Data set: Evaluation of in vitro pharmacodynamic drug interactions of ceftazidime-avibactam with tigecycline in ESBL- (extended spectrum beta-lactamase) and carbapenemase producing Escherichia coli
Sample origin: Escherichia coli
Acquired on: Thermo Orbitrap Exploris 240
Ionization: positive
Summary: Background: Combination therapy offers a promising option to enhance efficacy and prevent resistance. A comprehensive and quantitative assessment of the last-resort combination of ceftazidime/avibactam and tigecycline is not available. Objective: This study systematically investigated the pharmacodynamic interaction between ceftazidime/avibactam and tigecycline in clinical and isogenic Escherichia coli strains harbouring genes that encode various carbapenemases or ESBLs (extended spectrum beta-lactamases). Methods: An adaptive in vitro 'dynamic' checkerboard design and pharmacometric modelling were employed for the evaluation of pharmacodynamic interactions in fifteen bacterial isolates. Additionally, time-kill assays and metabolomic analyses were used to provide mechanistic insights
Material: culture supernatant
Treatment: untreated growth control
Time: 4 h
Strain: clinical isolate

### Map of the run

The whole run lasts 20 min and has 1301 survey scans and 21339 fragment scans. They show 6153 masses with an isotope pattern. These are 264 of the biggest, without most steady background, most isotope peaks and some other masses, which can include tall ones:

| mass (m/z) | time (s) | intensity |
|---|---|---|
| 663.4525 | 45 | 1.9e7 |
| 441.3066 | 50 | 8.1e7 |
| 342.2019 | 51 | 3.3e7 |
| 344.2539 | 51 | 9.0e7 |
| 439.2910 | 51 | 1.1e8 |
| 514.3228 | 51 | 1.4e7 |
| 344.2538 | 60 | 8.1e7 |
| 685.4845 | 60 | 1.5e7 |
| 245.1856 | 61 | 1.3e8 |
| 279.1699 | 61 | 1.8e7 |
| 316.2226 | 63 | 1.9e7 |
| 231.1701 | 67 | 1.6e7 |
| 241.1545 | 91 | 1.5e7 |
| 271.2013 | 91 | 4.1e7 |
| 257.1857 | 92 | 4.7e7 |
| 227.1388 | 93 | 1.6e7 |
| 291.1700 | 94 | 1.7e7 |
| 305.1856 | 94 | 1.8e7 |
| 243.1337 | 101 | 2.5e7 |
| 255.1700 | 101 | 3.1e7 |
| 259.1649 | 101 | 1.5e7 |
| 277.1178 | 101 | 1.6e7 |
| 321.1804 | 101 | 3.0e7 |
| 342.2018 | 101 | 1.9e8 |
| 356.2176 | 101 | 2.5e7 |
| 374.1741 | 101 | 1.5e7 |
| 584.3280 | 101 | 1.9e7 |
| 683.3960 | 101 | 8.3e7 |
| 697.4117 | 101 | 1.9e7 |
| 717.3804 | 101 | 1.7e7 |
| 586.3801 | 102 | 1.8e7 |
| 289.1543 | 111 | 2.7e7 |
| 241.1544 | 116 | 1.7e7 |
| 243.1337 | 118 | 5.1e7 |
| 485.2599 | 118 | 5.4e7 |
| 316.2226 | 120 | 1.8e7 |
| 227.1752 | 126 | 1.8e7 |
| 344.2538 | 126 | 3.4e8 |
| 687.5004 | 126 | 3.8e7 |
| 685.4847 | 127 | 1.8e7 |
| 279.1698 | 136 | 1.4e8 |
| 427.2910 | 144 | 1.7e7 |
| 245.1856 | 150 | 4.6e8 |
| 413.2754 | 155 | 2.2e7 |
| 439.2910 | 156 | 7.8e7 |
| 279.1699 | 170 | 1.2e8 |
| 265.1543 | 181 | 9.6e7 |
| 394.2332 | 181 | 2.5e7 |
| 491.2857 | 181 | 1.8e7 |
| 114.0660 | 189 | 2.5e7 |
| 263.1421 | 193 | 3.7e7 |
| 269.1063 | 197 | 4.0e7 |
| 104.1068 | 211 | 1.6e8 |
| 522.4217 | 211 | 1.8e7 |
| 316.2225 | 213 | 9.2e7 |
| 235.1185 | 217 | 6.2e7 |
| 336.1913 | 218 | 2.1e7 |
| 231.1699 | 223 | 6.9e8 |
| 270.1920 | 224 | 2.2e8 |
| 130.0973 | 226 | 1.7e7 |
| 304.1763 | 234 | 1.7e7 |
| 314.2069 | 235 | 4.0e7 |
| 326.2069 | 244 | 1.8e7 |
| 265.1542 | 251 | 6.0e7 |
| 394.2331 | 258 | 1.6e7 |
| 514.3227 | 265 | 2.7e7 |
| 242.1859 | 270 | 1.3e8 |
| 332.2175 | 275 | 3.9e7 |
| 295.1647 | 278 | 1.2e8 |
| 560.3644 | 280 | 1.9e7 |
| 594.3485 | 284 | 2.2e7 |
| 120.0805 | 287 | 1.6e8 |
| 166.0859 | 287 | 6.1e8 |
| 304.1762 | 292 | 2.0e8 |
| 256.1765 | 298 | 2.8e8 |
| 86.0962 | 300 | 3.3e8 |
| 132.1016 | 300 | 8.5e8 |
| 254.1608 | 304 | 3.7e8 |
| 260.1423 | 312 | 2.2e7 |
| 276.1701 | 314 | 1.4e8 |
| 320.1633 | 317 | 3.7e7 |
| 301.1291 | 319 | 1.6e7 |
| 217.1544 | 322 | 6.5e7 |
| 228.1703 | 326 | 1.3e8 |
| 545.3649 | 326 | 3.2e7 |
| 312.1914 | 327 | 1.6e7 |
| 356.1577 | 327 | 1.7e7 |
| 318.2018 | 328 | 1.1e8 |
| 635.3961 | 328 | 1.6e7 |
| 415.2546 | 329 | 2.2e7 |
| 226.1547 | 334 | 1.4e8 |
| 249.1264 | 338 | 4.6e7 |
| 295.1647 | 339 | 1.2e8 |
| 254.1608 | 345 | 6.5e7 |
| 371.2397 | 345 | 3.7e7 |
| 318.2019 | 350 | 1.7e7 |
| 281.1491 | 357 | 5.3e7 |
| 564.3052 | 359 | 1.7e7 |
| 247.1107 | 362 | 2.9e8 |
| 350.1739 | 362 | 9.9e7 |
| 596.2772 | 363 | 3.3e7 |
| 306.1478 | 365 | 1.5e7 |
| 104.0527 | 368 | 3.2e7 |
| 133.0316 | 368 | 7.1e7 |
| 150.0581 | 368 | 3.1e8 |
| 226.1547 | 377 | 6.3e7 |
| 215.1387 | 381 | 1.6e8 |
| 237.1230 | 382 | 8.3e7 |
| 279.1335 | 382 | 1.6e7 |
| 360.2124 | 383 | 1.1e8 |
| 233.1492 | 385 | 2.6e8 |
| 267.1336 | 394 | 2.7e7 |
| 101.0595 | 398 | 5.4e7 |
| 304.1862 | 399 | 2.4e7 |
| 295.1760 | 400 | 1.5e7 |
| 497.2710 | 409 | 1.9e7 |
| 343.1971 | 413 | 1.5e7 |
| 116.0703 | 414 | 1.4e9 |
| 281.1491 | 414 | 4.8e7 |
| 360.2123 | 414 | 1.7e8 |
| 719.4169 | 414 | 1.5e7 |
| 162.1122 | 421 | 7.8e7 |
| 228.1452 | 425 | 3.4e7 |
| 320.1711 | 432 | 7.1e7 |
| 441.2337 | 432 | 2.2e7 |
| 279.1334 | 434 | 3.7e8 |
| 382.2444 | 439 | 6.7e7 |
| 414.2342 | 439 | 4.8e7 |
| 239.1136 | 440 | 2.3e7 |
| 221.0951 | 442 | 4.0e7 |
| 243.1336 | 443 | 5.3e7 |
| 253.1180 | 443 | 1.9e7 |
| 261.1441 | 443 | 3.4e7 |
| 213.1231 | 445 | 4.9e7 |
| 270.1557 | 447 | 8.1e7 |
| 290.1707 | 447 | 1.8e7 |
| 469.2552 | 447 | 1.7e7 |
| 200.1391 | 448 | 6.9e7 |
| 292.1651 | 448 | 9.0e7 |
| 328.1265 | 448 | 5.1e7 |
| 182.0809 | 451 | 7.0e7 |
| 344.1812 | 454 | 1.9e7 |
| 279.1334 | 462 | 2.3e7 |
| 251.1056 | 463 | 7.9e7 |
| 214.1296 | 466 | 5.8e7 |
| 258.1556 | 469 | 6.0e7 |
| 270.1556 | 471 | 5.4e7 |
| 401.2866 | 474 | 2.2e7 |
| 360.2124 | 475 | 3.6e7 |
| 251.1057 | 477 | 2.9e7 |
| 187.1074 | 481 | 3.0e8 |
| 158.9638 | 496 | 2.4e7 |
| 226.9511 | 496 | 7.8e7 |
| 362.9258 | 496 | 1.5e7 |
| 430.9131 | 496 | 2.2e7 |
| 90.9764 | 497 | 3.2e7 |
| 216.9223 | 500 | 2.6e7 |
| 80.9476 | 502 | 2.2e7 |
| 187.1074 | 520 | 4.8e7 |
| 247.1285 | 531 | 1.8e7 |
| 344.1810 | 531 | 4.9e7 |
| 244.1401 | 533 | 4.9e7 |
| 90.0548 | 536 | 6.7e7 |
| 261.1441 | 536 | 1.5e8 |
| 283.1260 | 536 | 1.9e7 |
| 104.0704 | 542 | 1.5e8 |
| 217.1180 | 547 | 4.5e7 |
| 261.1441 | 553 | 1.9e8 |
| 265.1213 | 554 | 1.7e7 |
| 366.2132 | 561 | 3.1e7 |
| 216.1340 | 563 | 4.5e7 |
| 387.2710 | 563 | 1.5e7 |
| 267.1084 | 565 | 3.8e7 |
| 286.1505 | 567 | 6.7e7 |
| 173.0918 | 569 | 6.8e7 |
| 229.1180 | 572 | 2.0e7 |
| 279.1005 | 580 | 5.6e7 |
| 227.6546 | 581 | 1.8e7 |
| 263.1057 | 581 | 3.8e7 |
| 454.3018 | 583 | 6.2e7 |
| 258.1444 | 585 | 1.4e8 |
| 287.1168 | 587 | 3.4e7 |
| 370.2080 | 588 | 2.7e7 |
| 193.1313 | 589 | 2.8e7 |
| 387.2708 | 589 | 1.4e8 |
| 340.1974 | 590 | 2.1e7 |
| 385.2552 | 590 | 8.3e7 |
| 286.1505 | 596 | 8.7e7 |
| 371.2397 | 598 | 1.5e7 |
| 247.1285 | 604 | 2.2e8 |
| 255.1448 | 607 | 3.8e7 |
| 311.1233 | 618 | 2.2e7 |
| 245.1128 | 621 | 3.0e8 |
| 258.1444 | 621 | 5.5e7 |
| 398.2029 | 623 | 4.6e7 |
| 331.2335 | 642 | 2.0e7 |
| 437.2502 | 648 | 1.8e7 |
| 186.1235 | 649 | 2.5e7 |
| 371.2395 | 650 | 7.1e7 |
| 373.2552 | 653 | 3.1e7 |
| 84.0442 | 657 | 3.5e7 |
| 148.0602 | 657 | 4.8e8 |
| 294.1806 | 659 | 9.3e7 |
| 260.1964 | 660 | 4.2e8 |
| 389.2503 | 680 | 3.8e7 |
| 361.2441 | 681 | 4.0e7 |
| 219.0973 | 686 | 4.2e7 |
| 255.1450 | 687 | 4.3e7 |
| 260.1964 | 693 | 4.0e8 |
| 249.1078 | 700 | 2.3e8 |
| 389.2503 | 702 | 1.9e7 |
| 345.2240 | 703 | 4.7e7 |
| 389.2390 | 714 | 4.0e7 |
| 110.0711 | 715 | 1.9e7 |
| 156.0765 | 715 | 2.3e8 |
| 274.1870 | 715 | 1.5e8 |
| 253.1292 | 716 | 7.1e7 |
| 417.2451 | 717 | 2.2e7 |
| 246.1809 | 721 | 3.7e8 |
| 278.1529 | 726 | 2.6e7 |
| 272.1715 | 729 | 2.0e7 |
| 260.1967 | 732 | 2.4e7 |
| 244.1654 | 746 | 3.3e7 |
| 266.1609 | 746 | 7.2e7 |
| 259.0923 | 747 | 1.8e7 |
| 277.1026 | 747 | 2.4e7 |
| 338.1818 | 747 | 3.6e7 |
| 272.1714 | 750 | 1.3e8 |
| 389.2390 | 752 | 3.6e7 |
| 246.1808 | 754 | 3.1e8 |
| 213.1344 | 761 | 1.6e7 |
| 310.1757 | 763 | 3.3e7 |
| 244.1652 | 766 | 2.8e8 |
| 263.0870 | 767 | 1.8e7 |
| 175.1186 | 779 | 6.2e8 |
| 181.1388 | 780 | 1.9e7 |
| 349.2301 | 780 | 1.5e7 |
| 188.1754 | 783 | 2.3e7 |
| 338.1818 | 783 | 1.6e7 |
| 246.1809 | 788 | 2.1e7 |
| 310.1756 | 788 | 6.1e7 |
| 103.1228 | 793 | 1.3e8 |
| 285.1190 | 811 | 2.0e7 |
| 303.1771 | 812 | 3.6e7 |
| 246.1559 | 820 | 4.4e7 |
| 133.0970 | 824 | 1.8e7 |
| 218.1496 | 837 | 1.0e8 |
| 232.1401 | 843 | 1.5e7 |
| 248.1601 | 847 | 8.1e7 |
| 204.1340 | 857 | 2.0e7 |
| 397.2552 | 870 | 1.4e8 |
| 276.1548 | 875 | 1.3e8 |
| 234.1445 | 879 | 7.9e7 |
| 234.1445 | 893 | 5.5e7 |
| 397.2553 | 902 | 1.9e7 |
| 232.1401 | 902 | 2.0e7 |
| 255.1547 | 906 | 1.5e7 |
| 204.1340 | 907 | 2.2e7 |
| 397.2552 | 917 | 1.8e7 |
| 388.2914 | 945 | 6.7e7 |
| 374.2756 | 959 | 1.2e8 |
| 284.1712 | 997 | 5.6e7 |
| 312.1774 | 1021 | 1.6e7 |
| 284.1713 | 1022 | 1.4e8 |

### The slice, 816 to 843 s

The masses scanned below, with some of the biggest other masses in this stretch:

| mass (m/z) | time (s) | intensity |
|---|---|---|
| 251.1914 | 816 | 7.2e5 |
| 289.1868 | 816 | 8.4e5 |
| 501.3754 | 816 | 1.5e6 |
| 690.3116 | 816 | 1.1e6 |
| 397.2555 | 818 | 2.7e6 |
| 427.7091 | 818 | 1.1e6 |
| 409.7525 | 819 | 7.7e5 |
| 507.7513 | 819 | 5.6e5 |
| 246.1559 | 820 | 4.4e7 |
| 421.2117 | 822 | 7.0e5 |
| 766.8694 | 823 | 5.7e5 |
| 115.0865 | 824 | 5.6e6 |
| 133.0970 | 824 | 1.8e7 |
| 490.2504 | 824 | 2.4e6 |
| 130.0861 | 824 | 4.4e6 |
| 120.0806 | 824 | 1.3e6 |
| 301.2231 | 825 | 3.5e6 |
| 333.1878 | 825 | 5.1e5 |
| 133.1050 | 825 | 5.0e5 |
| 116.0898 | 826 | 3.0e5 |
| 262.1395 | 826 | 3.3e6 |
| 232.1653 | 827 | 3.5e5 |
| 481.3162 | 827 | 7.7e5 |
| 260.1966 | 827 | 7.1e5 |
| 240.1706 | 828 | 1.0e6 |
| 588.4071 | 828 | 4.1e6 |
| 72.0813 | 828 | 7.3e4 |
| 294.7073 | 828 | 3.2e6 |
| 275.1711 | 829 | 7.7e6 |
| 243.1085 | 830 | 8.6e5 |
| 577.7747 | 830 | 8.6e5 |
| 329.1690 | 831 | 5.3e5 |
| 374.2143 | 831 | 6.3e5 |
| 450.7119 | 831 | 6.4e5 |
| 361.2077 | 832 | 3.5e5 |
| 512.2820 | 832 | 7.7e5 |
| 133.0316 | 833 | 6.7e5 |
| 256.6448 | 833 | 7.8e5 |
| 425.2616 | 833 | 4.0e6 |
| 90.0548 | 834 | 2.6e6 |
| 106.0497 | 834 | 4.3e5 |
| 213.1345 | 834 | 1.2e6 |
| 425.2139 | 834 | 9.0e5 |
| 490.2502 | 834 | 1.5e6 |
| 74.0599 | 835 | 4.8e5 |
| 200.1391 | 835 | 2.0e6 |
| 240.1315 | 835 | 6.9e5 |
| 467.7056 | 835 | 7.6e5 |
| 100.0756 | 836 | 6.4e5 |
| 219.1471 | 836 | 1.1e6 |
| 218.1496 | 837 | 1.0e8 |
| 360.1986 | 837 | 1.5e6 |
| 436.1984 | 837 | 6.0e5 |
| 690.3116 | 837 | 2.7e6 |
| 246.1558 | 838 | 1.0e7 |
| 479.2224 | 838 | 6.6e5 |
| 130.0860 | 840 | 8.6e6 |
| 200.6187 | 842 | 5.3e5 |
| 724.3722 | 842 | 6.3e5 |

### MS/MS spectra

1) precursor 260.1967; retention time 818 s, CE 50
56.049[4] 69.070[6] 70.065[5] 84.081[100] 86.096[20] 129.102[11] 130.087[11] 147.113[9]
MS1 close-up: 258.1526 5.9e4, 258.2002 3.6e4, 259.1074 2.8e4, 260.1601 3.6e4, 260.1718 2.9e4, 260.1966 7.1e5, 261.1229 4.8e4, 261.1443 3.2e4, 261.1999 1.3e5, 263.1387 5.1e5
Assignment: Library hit: H-Lys-Leu-OH; C12H25N3O3; [M+H]+; CC(C)CC(NC(=O)C(N)CCCCN)C(=O)O. The spectrum does not separate it from Lysyl-Isoleucine (CCC(C)C(NC(=O)C(N)CCCCN)C(=O)O).
Peak formulas, by exact mass: 56.049 C3H6N+; 84.081 C5H10N+; 86.096 C5H12N+; 129.102 C6H13N2O+; 130.087 C6H12NO2+; 147.113 C6H15N2O2+

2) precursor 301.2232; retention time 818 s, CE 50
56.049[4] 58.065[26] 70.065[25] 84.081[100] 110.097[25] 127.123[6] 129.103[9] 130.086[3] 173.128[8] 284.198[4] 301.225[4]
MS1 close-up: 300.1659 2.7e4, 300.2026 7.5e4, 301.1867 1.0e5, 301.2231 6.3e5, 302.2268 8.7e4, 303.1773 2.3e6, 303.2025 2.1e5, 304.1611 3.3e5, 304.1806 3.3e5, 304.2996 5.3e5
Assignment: Likely formula C14H28N4O3 ([M+H]+, ion C14H29N4O3+). Class: Carboxylic acids and derivatives.
Peak formulas, by exact mass: 58.065 C3H8N+; 70.065 C4H8N+; 84.081 C5H10N+; 110.097 C7H12N+; 127.123 C7H15N2+; 129.103 C6H13N2O+; 173.128 C8H17N2O2+; 301.225 C14H29N4O3+ precursor

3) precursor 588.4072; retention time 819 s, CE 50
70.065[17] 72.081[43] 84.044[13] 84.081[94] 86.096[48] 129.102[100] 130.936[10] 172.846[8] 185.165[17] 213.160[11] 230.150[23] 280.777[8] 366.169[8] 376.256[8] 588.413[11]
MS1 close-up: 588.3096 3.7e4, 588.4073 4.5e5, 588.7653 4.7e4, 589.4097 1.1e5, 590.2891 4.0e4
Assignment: Likely formula C27H53N7O7 ([M+H]+, ion C27H54N7O7+). Class: Polypeptides.
Peak formulas, by exact mass: 70.065 C4H8N+; 72.081 C4H10N+; 84.044 C4H6NO+; 84.081 C5H10N+; 86.096 C5H12N+; 129.102 C6H13N2O+; 185.165 C10H21N2O+; 213.160 C11H21N2O2+; 230.150 C10H20N3O3+; 588.413 C27H54N7O7+ precursor
Possible structures for C27H53N7O7 [M+H]+ (probability): CCC(C)C(NC(=O)C(N)C(C)C)C(=O)NC(C(=O)NC(CCCCN)C(=O)NC(CCCCN)C(=O)O)C(C)O (in silico) (15%); other (85%)

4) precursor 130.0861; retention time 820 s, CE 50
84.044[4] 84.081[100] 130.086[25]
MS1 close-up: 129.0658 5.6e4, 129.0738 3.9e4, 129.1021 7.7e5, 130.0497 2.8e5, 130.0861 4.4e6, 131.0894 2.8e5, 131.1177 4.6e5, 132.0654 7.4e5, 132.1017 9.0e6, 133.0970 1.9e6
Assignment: The ion is C6H12NO2+. Class: Carboxylic acids and derivatives. May be an in-source fragment.
Peak formulas, by exact mass: 84.044 C4H6NO+ (loss of C2H6O); 84.081 C5H10N+ (loss of CH2O2); 130.086 C6H12NO2+ precursor

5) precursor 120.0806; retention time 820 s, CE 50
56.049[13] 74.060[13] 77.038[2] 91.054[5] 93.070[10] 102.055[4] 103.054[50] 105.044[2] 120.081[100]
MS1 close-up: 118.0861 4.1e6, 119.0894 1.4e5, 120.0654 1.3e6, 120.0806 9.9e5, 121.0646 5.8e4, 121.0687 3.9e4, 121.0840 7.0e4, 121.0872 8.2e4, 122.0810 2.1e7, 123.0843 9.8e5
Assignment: The ion is C8H10N+. May be an in-source fragment.
Peak formulas, by exact mass: 56.049 C3H6N+ (loss of C5H4); 77.038 C6H5+ (loss of C2H5N); 91.054 C7H7+ (loss of CH3N); 93.070 C7H9+ (loss of HCN); 103.054 C8H7+ (loss of NH3); 120.081 C8H10N+ precursor

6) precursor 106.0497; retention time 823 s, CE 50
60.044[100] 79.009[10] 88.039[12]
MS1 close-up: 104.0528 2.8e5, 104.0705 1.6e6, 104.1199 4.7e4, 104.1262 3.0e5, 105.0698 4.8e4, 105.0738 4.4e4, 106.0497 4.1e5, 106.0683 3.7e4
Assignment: Likely formula C3H7NO3 ([M+H]+, ion C3H8NO3+).
Peak formulas, by exact mass: 60.044 C2H6NO+ (loss of CH2O2); 88.039 C3H6NO2+ (loss of H2O)
Possible structures for C3H7NO3 [M+H]+ (probability): SERINE, NC(CO)C(=O)O (42%); 1-amino-1,3-dihydroxypropan-2-one, NC(O)C(=O)CO (8%); other (50%)

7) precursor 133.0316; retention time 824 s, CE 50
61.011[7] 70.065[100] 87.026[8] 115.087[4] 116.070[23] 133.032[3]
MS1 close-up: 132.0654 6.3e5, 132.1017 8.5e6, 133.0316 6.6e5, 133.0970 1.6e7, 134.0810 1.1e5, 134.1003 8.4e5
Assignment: Unknown. The spectrum may be mixed.

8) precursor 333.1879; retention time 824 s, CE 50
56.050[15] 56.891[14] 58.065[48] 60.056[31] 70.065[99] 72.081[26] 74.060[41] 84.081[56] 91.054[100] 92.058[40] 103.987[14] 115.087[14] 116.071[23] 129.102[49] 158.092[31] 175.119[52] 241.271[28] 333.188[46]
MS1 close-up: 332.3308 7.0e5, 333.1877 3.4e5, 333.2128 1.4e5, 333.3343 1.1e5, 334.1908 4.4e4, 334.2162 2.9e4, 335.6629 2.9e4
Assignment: Likely formula C12H24N6O5 ([M+H]+, ion C12H25N6O5+). Class: Polypeptides.
Peak formulas, by exact mass: 56.050 C3H6N+; 58.065 C3H8N+; 70.065 C4H8N+; 72.081 C4H10N+; 74.060 C3H8NO+; 84.081 C5H10N+; 91.054 C7H7+; 115.087 C5H11N2O+; 116.071 C5H10NO2+; 129.102 C6H13N2O+; 158.092 C6H12N3O2+; 175.119 C6H15N4O2+; 333.188 C12H25N6O5+ precursor

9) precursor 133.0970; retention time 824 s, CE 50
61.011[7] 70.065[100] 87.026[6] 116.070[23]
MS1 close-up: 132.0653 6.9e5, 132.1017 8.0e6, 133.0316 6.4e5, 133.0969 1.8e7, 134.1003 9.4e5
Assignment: Likely Ornithine, NCCCC(N)C(=O)O (C5H12N2O2, [M+H]+). Class: Carboxylic acids and derivatives.
Peak formulas, by exact mass: 70.065 C4H8N+ (loss of CH5NO2); 116.070 C5H10NO2+ (loss of NH3)
Possible structures for C5H12N2O2 [M+H]+ (probability): Ornithine, NCCCC(N)C(=O)O (82%); other (18%)

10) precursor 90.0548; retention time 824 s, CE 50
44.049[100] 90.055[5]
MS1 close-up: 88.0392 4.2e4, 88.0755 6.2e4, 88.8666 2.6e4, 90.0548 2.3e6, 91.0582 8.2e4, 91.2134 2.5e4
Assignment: [M+H]+ of C3H7NO2; best candidate, uncertain: Alanine, CC(N)C(=O)O.
Peak formulas, by exact mass: 44.049 C2H6N+ (loss of CH2O2); 90.055 C3H8NO2+ precursor
Possible structures for C3H7NO2 [M+H]+ (probability): Alanine, CC(N)C(=O)O (51%); Sarcosine, CNCC(=O)O (13%); other (36%)

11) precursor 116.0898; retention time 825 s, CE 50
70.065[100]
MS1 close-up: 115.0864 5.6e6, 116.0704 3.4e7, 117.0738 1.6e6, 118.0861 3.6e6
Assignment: The ion is C5H11N2O+. Class: Carboxylic acids and derivatives. What was isolated is the M+1 isotope of that ion. The spectrum may be mixed.

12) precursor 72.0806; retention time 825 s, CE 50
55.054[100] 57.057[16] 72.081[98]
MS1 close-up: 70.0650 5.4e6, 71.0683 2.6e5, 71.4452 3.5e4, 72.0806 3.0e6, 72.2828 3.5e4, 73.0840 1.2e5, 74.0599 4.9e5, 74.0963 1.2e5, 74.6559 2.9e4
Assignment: Appears at about the same time as scan 3, which has this ion among its fragments, so it may be a piece broken off in the ion source. Without that clue: The ion is C4H10N+.
Peak formulas, by exact mass: 55.054 C4H7+ (loss of NH3); 72.081 C4H10N+ precursor

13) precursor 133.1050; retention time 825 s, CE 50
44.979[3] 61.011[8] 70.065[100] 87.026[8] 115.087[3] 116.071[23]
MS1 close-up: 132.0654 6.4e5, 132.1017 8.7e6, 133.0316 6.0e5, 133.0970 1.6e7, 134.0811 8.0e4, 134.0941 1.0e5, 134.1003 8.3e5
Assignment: Likely formula C6H13NO2 ([M+H]+, ion C6H14NO2+). What was isolated is the M+1 isotope of that ion. The spectrum may be mixed.

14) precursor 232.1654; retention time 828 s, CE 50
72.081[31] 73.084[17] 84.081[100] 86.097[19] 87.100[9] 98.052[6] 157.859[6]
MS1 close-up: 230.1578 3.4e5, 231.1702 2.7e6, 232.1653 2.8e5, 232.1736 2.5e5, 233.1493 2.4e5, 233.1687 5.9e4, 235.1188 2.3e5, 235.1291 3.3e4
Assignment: The ion is C10H22N3O3+. Class: Carboxylic acids and derivatives.
Peak formulas, by exact mass: 72.081 C4H10N+; 84.081 C5H10N+; 86.097 C5H12N+

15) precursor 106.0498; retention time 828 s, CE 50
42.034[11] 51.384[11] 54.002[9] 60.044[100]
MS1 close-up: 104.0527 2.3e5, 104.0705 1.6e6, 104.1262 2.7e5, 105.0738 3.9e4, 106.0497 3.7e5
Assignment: Likely formula C3H7NO3 ([M+H]+, ion C3H8NO3+). Class: Carboxylic acids and derivatives.
Peak formulas, by exact mass: 42.034 C2H4N+ (loss of CH2O2 + H2O); 60.044 C2H6NO+ (loss of CH2O2)
Possible structures for C3H7NO3 [M+H]+ (probability): SERINE, NC(CO)C(=O)O (34%); other (66%)

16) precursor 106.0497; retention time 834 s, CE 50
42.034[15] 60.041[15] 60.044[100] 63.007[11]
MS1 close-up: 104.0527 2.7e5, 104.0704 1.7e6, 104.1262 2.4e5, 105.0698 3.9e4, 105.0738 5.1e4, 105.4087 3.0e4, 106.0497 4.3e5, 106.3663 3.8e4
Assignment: [M+H]+ of C3H7NO3; a weak lead is SERINE, NC(CO)C(=O)O or something close to it.
Peak formulas, by exact mass: 42.034 C2H4N+ (loss of CH2O2 + H2O); 60.044 C2H6NO+ (loss of CH2O2); 63.007 CH3O3+ (loss of C2H5N)
Possible structures for C3H7NO3 [M+H]+ (probability): SERINE, NC(CO)C(=O)O (34%); Hydroxyalanine, CC(NO)C(=O)O (7%); Isoserine, NCC(O)C(=O)O (4%); other (55%)

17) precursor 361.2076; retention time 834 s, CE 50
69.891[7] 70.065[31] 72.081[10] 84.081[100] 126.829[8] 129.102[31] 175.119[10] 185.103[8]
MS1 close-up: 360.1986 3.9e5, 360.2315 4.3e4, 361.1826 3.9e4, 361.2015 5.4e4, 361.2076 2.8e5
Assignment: [M+H]+ of C15H28N4O6; a weak lead is Lys-Val-Asp, CC(C)C(NC(=O)C(N)CCCCN)C(=O)NC(CC(=O)O)C(=O)O or something close to it.
Peak formulas, by exact mass: 70.065 C4H8N+; 72.081 C4H10N+; 84.081 C5H10N+; 129.102 C6H13N2O+; 175.119 C6H15N4O2+; 185.103 C7H13N4O2+
Possible structures for C15H28N4O6 [M+H]+ (probability): Lys-Val-Asp, CC(C)C(NC(=O)C(N)CCCCN)C(=O)NC(CC(=O)O)C(=O)O (30%); other (70%)

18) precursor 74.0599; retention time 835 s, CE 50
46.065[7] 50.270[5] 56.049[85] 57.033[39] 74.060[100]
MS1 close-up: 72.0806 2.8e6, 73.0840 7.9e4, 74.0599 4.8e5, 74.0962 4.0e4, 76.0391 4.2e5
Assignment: Likely formula C3H7NO ([M+H]+, ion C3H8NO+).
Peak formulas, by exact mass: 46.065 C2H8N+ (loss of CO); 56.049 C3H6N+ (loss of H2O); 57.033 C3H5O+ (loss of NH3); 74.060 C3H8NO+ precursor
Possible structures for C3H7NO [M+H]+ (probability): Aminoacetone, CC(=O)CN (39%); Propanamide, CCC(N)=O (9%); 2-aminoprop-2-en-1-ol, C=C(N)CO (3%); other (49%)

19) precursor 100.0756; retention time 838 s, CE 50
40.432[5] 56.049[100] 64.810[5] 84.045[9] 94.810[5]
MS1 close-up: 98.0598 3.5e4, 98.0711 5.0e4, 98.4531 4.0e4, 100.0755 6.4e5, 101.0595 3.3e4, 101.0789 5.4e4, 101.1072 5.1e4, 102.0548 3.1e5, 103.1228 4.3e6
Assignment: The ion is C5H10NO+.
Peak formulas, by exact mass: 56.049 C3H6N+ (loss of C2H4O); 84.045 C4H6NO+ (loss of CH4)

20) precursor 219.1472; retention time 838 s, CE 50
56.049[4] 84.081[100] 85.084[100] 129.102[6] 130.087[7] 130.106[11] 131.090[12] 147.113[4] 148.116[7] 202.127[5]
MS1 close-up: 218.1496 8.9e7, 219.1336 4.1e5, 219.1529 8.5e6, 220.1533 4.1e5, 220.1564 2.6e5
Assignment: By mass alone: 129.102 C6H13N2O+, 84.081 C5H10N+. The spectrum may be mixed.

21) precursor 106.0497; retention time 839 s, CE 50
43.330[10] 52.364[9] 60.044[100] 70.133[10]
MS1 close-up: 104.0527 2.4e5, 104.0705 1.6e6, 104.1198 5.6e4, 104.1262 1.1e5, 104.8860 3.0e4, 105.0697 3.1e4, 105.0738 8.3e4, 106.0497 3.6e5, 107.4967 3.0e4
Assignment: Likely formula C3H7NO3 ([M+H]+, ion C3H8NO3+). This scan alone may not settle the call.
Peak formulas, by exact mass: 60.044 C2H6NO+ (loss of CH2O2)
Possible structures for C3H7NO3 [M+H]+ (probability): SERINE, NC(CO)C(=O)O (31%); other (69%)

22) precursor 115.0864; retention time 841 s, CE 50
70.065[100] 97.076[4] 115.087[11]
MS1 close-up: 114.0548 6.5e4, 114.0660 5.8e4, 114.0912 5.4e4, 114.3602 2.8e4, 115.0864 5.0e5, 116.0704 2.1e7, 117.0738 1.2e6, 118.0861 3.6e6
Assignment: The ion is C5H11N2O+. Class: Carboxylic acids and derivatives.
Peak formulas, by exact mass: 70.065 C4H8N+ (loss of CH3NO); 97.076 C5H9N2+ (loss of H2O); 115.087 C5H11N2O+ precursor
Possible structures (probability): 3-aminopiperidin-2-one, NC1CCCNC1=O as [M+H]+ (27%); Ornithine, NCCCC(N)C(=O)O as [M+H-H2O]+ (27%); prolinamide, NC(=O)C1CCCN1 as [M+H]+ (7%); other (39%)

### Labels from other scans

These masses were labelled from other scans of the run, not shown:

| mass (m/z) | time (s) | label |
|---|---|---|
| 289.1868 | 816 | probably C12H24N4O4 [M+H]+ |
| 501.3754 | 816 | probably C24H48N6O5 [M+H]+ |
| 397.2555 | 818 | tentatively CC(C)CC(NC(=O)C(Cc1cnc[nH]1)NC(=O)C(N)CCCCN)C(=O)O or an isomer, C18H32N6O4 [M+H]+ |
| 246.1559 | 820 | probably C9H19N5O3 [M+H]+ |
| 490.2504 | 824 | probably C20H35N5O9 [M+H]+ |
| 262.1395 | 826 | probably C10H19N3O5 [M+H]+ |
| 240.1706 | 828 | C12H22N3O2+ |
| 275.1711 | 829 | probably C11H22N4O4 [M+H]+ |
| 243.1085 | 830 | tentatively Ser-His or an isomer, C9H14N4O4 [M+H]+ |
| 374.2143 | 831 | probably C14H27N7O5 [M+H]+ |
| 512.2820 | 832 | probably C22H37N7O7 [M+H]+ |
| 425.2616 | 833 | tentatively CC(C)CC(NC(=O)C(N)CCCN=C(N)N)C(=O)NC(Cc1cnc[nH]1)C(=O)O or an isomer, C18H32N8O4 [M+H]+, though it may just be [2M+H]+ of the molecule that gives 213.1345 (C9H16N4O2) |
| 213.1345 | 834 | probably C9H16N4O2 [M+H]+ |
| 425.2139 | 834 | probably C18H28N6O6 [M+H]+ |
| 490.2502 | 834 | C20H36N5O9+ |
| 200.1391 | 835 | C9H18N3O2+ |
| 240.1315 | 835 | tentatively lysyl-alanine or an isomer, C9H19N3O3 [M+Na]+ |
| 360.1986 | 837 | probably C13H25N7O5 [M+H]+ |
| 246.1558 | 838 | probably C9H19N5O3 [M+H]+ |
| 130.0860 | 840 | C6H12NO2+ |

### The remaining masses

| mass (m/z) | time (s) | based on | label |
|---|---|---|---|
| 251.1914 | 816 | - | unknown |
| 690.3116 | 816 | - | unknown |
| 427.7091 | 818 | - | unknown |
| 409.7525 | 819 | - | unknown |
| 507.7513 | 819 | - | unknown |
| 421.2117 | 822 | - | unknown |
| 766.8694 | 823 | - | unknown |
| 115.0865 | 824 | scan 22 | C5H11N2O+ |
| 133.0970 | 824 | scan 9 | likely Ornithine, C5H12N2O2 [M+H]+ |
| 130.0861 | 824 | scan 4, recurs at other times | C6H12NO2+ (perhaps background, or a peak's tail) |
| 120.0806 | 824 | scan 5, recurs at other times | C8H10N+ (perhaps background, or a peak's tail) |
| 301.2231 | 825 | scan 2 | probably C14H28N4O3 [M+H]+ |
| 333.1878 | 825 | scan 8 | probably C12H24N6O5 [M+H]+ |
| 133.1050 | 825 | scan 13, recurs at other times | perhaps an isotope peak of C6H14NO2+ (perhaps background, or a peak's tail) |
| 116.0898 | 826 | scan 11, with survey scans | probably an isotope peak of 115.0865 |
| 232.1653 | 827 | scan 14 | C10H22N3O3+ |
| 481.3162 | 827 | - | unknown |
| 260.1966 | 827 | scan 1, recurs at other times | putatively H-Lys-Leu-OH or an isomer, C12H25N3O3 [M+H]+ (perhaps background, or a peak's tail) |
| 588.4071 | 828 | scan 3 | probably C27H53N7O7 [M+H]+ |
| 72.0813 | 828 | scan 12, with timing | C4H10N+, probably an in-source fragment of the molecule that gives 588.4071 (C27H53N7O7) |
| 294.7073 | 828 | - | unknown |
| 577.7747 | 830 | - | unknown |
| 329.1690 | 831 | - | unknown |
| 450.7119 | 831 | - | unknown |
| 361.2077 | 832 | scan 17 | tentatively Lys-Val-Asp or an isomer, C15H28N4O6 [M+H]+ |
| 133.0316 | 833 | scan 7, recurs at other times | unknown (perhaps background, or a peak's tail) |
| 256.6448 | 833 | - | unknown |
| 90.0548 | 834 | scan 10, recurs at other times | tentatively Alanine, C3H7NO2 [M+H]+ (perhaps background, or a peak's tail) |
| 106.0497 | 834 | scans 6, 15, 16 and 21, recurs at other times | tentatively SERINE or an isomer, C3H7NO3 [M+H]+ (perhaps background, or a peak's tail) |
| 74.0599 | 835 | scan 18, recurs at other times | probably C3H7NO [M+H]+ (perhaps background, or a peak's tail) |
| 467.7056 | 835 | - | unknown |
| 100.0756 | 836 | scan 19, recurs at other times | C5H10NO+ (perhaps background, or a peak's tail) |
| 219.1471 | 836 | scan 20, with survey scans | probably an isotope peak of 218.1496 |
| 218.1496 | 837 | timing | probably [M+H]+ of the molecule that gives 240.1315 (tentatively lysyl-alanine or an isomer) |
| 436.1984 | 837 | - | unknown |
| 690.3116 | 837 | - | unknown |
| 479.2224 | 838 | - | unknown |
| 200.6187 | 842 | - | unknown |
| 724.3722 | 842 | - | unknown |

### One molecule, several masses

- At 828 s, 2 masses probably come from one molecule, C27H53N7O7: 588.4071 [M+H]+ and 72.0813 fragment.
- At 835 s, 2 masses probably come from one molecule, tentatively lysyl-alanine or an isomer (C9H19N3O3): 240.1315 [M+Na]+ and 218.1496 [M+H]+.